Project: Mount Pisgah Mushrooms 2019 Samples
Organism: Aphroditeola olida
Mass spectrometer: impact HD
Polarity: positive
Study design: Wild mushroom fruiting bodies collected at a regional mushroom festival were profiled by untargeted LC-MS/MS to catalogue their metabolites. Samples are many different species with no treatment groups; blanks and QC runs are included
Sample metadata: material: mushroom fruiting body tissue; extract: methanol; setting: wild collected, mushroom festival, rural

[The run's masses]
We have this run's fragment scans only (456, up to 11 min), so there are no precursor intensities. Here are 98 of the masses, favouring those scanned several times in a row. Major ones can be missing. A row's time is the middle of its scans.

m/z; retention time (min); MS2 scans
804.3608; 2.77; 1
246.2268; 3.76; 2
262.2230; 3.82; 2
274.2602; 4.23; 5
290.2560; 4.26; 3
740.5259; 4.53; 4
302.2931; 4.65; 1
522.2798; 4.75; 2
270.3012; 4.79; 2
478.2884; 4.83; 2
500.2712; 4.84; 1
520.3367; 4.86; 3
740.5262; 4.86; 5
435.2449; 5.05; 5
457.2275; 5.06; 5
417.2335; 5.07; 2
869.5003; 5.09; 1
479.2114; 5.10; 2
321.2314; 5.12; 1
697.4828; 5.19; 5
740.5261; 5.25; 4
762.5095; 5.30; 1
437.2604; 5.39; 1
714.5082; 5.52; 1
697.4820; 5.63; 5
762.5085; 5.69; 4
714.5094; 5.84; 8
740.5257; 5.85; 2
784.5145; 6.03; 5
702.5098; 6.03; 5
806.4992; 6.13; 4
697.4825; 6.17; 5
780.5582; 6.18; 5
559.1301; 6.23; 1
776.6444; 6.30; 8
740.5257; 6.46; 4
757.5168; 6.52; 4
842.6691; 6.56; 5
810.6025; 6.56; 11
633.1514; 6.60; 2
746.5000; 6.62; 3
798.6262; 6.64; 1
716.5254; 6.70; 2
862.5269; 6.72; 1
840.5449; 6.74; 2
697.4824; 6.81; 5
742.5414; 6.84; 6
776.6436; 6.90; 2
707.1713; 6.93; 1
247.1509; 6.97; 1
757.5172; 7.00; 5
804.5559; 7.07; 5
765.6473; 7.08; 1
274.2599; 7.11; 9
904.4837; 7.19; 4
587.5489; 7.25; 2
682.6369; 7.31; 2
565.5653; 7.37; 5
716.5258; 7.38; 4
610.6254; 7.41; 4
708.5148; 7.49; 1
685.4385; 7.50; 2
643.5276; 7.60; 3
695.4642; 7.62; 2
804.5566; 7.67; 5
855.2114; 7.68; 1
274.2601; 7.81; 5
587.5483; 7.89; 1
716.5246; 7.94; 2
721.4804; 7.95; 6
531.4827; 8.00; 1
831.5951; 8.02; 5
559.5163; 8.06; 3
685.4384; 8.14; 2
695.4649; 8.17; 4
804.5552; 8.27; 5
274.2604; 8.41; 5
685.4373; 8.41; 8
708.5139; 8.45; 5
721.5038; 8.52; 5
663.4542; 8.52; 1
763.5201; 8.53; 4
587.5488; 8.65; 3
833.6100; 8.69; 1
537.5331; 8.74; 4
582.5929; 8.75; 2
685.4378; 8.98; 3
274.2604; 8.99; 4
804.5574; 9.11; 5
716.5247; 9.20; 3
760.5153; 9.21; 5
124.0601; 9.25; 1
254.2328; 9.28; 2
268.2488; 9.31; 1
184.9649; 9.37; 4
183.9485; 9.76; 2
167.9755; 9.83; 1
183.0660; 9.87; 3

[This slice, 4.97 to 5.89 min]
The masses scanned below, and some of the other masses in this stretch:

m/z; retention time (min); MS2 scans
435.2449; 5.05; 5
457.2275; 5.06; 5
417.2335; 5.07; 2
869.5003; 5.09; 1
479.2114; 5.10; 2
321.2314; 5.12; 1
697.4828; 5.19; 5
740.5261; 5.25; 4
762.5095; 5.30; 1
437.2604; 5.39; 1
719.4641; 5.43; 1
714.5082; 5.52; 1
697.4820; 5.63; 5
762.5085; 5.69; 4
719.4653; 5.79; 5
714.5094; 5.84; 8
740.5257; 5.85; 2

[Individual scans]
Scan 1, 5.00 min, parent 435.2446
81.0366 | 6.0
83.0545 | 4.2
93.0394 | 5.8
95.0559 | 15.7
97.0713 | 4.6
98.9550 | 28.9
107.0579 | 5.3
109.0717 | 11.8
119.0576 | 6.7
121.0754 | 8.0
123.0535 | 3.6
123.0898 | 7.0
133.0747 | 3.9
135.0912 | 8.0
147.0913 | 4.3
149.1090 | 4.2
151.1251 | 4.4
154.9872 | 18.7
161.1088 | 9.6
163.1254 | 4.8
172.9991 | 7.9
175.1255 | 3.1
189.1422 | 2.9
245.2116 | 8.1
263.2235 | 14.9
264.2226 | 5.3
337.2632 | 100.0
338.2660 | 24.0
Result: Formula: undetermined. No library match.

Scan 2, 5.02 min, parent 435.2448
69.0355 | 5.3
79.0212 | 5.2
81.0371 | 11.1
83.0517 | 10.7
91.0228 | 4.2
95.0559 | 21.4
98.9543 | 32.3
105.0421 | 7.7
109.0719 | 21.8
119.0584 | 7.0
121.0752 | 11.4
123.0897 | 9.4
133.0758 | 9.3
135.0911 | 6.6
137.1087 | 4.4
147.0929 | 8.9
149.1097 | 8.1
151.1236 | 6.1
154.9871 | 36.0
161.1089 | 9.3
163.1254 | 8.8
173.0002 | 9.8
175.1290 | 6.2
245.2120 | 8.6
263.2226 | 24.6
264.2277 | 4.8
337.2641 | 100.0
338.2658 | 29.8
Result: Formula: undetermined. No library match.

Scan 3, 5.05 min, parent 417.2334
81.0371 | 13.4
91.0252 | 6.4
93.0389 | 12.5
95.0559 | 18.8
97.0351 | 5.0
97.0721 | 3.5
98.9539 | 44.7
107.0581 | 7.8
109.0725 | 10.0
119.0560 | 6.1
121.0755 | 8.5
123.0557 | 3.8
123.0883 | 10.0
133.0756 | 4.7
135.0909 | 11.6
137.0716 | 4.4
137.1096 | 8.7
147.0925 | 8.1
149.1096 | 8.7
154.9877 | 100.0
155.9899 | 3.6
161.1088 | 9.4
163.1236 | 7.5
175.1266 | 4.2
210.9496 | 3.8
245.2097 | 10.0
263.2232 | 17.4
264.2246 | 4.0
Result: Formula: undetermined. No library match.

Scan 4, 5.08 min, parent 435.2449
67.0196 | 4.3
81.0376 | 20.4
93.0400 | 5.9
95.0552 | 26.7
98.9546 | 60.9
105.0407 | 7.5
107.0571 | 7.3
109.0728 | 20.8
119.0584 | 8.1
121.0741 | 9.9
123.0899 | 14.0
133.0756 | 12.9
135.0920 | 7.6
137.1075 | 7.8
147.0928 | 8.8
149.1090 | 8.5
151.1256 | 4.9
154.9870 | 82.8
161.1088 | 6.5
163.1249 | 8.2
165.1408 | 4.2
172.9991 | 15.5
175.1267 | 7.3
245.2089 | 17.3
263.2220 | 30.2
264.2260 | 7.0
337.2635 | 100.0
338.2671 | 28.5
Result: Formula: undetermined. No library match.

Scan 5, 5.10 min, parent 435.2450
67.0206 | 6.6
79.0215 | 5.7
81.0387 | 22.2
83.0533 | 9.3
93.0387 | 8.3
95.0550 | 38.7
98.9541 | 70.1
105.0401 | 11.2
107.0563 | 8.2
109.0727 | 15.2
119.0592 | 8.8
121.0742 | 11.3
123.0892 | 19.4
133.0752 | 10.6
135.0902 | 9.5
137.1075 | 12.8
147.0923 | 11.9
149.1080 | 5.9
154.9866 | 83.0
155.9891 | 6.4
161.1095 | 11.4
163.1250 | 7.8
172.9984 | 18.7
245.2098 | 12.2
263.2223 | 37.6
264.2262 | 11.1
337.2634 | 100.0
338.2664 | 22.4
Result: Formula: undetermined. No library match.

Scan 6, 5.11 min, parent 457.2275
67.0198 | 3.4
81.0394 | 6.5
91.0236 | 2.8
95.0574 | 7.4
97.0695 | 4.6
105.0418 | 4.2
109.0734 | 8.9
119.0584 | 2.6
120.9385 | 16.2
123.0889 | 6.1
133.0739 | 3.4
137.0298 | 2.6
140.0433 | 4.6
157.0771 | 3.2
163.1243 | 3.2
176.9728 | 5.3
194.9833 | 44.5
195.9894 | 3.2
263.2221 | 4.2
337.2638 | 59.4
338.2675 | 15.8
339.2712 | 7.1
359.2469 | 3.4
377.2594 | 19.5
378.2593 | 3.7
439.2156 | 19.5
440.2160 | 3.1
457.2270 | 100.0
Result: Precursor loses H2O to 439.2156, HPO3 to 377.2594. Formula: undetermined. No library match.

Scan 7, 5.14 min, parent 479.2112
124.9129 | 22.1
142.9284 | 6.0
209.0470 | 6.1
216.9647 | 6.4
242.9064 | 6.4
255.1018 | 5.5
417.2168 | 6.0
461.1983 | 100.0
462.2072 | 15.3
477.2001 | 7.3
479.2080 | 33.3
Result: Precursor loses H2O to 461.1983. Tentative formulas, best first: C28H32ClN2O3+, score 0.15. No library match.

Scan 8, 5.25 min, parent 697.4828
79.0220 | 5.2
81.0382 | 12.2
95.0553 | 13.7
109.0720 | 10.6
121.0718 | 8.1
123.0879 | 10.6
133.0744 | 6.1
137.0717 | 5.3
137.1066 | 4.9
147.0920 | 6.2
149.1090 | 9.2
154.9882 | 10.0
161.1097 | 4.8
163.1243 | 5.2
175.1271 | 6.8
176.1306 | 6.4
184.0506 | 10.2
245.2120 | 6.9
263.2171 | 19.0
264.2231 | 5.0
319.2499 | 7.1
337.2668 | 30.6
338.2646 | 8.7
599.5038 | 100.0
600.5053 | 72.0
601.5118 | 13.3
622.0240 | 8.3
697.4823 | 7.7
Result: Likely formula C39H69O8P ([M+H]+, ion C39H70O8P+).

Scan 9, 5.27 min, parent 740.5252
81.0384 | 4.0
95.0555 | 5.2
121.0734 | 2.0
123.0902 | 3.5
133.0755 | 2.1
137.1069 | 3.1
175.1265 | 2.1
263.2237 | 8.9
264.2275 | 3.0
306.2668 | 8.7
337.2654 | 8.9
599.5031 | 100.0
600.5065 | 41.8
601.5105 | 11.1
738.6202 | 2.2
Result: PE 36:4, C41H74NO8P, [M+H]+; phosphatidylethanolamine by its class-specific fragments.
Peak assignments:
- m/z 599.5031 C39H67O4+

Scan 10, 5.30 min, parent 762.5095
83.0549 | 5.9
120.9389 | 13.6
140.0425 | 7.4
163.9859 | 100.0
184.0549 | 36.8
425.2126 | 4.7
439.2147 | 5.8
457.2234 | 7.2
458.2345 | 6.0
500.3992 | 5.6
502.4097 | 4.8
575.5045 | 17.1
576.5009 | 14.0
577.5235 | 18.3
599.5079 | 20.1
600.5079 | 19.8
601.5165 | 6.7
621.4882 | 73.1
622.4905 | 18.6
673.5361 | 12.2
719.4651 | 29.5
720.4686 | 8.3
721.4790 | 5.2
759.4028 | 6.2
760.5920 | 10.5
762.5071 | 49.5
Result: Elutes with scan 9, and the two masses fit one molecule, C41H74NO8P, as [M+H]+ there and [M+Na]+ here. So this ion is probably C41H74NNaO8P+.

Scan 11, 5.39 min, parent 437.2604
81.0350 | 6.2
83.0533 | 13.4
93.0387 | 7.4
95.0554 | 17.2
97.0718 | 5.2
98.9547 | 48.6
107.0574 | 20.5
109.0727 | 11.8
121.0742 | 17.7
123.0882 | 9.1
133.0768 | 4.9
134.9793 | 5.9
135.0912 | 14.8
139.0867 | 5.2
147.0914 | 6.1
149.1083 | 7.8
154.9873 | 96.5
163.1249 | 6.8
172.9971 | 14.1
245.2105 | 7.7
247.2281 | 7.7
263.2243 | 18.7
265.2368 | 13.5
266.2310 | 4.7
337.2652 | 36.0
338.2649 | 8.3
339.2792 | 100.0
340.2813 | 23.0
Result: Formula: undetermined. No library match.

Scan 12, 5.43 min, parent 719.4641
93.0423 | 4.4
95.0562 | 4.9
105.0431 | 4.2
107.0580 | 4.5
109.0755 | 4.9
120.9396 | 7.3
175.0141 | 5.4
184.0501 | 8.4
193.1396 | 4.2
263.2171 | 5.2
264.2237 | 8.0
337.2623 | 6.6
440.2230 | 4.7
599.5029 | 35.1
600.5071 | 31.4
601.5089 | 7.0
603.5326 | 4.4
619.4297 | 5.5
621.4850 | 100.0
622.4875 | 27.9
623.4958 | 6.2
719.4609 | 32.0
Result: Best ion formula, uncertain: C39H69NaO8P+.
Peak assignments:
- m/z 719.4609 precursor
- m/z 621.4850 C39H66NaO4+ loss of H3PO4
- m/z 619.4297 C31H65NaO8P+
- m/z 599.5029 C37H68NaO4+

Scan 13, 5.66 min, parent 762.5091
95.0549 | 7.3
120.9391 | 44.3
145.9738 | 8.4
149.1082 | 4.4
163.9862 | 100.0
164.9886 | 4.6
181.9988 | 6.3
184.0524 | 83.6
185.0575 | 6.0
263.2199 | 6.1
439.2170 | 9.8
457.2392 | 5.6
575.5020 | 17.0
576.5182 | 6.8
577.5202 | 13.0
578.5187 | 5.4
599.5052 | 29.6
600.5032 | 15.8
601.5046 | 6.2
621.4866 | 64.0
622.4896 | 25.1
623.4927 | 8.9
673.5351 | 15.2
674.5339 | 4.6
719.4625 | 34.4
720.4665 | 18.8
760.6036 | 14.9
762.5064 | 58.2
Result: Tentatively the lipid PE 38:7 (C43H72NO8P, [M+H]+).
Peak assignments:
- m/z 762.5064 precursor
- m/z 719.4625 C41H68O8P+ loss of C2H5N
- m/z 621.4866 C41H65O4+
- m/z 599.5052 C39H67O4+
- m/z 577.5202 C37H69O4+
- m/z 575.5020 C37H67O4+

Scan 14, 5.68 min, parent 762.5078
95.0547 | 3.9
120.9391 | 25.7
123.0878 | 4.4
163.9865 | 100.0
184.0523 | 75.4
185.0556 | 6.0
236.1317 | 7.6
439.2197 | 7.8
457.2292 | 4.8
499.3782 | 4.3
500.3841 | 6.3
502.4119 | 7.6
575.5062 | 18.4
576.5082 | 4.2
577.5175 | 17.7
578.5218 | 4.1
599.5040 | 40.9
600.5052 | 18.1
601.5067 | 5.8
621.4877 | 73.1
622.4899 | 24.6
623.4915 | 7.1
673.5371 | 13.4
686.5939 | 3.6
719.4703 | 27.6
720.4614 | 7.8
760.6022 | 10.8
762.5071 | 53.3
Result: Tentatively the lipid PE 38:7 (C43H72NO8P, [M+H]+).
Peak assignments:
- m/z 762.5071 precursor
- m/z 720.4614 C40H67NO8P+ loss of C3H6
- m/z 621.4877 C41H65O4+
- m/z 599.5040 C39H67O4+
- m/z 577.5175 C37H69O4+
- m/z 500.3841 C28H55NO4P+

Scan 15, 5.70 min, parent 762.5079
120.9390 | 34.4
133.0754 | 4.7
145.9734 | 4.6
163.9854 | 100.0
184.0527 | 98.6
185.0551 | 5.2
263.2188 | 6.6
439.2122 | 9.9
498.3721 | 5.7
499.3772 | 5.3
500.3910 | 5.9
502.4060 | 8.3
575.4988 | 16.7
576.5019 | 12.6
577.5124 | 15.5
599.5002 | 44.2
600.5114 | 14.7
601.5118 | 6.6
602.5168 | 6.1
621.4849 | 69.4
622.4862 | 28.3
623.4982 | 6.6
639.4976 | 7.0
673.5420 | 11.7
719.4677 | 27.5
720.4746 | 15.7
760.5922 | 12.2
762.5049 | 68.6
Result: Best ion formula, uncertain: C41H74NNaO8P+.
Peak assignments:
- m/z 762.5049 precursor
- m/z 621.4849 C39H66NaO4+
- m/z 575.4988 C35H68NaO4+
- m/z 498.3721 C28H53NO4P+

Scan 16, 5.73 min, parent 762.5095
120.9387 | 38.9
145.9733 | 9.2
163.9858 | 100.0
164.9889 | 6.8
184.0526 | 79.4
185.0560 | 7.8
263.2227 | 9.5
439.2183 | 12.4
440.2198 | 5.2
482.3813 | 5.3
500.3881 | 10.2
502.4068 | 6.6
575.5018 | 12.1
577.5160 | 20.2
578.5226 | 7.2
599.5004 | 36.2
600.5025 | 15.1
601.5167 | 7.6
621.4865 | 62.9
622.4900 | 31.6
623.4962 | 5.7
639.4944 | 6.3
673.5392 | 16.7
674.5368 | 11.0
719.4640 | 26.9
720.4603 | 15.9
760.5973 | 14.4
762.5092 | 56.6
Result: Best ion formula, uncertain: C41H74NNaO8P+.
Peak assignments:
- m/z 762.5092 precursor
- m/z 720.4603 C38H68NNaO8P+ loss of C3H6
- m/z 719.4640 C39H69NaO8P+ loss of C2H5N
- m/z 500.3881 C28H55NO4P+
- m/z 263.2227 C14H31O4+

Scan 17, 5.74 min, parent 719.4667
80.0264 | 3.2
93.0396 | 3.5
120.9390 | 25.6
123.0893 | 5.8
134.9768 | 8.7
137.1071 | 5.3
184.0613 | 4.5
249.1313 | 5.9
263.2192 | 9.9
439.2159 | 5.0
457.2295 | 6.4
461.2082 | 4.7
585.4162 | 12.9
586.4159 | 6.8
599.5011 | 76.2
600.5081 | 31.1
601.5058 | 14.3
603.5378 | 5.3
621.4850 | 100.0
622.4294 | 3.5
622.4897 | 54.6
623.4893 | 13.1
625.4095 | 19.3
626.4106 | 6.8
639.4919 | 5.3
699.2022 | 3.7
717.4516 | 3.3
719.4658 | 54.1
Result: Best ion formula, uncertain: C39H69NaO8P+.
Peak assignments:
- m/z 719.4658 precursor
- m/z 622.4897 C39H67NaO4+•
- m/z 621.4850 C39H66NaO4+ loss of H3PO4
- m/z 599.5011 C37H68NaO4+
- m/z 461.2082 C23H35NaO6P+

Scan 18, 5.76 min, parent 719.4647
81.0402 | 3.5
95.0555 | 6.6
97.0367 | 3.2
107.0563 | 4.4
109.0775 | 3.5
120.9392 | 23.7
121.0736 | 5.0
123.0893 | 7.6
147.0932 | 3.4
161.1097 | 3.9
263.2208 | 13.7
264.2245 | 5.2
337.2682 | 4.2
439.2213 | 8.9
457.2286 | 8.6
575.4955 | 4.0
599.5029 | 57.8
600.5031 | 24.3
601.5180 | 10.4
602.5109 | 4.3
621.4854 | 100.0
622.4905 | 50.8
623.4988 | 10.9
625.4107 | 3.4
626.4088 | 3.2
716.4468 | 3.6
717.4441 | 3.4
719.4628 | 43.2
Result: Tentatively the lipid PA 36:4 (C39H69O8P, [M+Na]+).
Peak assignments:
- m/z 719.4628 precursor
- m/z 623.4988 C39H68NaO4+ loss of HO4P
- m/z 622.4905 C39H67NaO4+•
- m/z 621.4854 C39H66NaO4+ loss of H3PO4
- m/z 599.5029 C37H68NaO4+
- m/z 439.2213 C21H37NaO6P+
- m/z 263.2208 C14H31O4+

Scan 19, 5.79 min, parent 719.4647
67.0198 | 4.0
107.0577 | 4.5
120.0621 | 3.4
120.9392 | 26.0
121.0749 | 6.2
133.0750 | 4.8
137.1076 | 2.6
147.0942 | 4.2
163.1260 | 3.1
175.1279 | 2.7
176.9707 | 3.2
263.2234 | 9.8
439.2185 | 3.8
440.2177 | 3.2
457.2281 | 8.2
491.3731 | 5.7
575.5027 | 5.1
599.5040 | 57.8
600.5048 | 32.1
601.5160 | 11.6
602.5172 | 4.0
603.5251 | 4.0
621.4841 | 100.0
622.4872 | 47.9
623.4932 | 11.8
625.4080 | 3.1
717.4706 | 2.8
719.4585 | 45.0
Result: Tentatively the lipid PA 36:4 (C39H69O8P, [M+Na]+).
Peak assignments:
- m/z 719.4585 precursor
- m/z 621.4841 C39H66NaO4+ loss of H3PO4
- m/z 599.5040 C37H68NaO4+

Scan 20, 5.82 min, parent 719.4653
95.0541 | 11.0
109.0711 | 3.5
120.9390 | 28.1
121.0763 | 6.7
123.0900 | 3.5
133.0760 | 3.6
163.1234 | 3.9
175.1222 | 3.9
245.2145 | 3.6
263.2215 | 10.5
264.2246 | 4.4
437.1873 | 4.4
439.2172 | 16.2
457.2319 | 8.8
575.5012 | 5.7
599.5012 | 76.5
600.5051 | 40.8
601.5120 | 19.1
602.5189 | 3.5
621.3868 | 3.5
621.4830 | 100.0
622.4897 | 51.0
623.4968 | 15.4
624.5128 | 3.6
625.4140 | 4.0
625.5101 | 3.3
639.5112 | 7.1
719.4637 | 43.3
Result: Tentatively the lipid PA 36:4 (C39H69O8P, [M+Na]+).
Peak assignments:
- m/z 719.4637 precursor
- m/z 622.4897 C39H67NaO4+•
- m/z 621.4830 C39H66NaO4+ loss of H3PO4
- m/z 599.5012 C37H68NaO4+
- m/z 457.2319 C21H39NaO7P+
- m/z 263.2215 C14H31O4+

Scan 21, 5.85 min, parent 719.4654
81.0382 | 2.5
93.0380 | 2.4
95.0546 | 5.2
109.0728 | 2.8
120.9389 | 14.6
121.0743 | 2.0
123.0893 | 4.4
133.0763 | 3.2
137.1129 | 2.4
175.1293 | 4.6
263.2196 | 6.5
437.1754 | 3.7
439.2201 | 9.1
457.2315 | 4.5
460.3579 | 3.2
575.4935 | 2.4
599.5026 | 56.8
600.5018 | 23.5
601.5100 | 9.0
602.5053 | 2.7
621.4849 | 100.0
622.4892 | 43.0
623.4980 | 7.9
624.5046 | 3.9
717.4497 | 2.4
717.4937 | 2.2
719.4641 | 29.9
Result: Tentatively the lipid PA 36:4 (C39H69O8P, [M+Na]+).
Peak assignments:
- m/z 719.4641 precursor
- m/z 623.4980 C39H68NaO4+ loss of HO4P
- m/z 621.4849 C39H66NaO4+ loss of H3PO4
- m/z 599.5026 C37H68NaO4+
- m/z 457.2315 C21H39NaO7P+
- m/z 439.2201 C21H37NaO6P+

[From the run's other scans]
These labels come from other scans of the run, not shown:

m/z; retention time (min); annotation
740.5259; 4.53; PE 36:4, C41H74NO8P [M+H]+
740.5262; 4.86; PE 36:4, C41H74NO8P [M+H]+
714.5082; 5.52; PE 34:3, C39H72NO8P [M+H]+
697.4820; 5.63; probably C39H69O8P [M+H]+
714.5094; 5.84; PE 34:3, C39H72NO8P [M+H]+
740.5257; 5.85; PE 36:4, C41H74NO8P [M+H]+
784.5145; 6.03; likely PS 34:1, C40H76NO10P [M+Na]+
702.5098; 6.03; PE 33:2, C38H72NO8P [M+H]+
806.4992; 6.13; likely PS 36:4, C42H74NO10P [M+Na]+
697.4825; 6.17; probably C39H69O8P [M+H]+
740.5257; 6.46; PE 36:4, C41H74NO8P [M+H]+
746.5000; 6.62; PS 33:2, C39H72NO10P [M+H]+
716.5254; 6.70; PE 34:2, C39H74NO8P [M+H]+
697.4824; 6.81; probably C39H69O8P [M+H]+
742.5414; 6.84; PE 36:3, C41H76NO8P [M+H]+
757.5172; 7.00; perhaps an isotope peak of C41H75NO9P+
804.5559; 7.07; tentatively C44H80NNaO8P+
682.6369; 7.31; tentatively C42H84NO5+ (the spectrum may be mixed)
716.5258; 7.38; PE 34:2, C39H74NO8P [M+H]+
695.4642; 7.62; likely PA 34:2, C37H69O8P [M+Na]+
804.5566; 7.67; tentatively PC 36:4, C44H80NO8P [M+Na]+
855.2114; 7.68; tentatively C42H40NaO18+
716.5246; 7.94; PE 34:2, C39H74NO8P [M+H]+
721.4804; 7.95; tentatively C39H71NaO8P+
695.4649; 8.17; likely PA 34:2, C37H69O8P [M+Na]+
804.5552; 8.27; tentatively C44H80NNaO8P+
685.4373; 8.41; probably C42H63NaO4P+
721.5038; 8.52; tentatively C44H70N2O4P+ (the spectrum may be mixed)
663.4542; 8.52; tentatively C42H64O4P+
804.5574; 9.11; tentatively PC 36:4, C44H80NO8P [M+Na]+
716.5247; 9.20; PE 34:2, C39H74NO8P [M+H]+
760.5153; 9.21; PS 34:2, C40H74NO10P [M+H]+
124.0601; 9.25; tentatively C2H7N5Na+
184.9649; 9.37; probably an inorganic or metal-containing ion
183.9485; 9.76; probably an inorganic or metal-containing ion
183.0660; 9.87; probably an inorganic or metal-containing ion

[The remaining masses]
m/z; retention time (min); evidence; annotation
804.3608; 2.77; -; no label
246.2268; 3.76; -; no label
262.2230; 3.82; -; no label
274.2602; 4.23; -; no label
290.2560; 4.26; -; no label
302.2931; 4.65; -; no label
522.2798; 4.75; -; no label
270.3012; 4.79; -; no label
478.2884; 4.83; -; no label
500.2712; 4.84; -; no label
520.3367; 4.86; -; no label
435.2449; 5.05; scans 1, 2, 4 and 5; no label
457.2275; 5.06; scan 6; no label
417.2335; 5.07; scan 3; no label
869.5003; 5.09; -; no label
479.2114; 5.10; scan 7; no label
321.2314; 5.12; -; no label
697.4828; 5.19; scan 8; probably C39H69O8P [M+H]+
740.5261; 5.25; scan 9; PE 36:4, C41H74NO8P [M+H]+
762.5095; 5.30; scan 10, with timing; probably [M+Na]+ of the molecule that gives 740.5261 (PE 36:4)
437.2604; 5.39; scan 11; no label
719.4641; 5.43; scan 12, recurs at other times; tentatively C39H69NaO8P+ (perhaps background, or a peak's tail)
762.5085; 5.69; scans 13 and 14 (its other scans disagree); tentatively PE 38:7, C43H72NO8P [M+H]+
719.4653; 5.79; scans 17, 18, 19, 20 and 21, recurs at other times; tentatively PA 36:4, C39H69O8P [M+Na]+ (perhaps background, or a peak's tail)
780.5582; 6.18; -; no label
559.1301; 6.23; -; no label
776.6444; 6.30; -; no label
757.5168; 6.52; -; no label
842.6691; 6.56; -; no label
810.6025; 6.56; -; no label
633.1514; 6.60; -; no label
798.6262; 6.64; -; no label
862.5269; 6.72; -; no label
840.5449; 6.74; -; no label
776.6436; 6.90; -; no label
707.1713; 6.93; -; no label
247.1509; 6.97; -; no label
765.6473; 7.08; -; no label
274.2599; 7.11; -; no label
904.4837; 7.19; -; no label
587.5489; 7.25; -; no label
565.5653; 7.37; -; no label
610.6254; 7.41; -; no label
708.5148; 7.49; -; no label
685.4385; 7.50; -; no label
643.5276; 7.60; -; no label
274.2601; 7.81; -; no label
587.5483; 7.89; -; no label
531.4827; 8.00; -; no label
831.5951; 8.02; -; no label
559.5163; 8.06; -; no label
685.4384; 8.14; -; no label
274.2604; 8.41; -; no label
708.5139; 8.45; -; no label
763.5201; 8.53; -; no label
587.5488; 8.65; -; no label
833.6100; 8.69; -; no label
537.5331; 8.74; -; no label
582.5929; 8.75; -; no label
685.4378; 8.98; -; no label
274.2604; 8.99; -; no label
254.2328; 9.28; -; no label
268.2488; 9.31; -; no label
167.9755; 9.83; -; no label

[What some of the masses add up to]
- At 5.25 min, 2 masses probably come from one molecule, PE 36:4 (C41H74NO8P): 740.5261 [M+H]+ and 762.5095 [M+Na]+.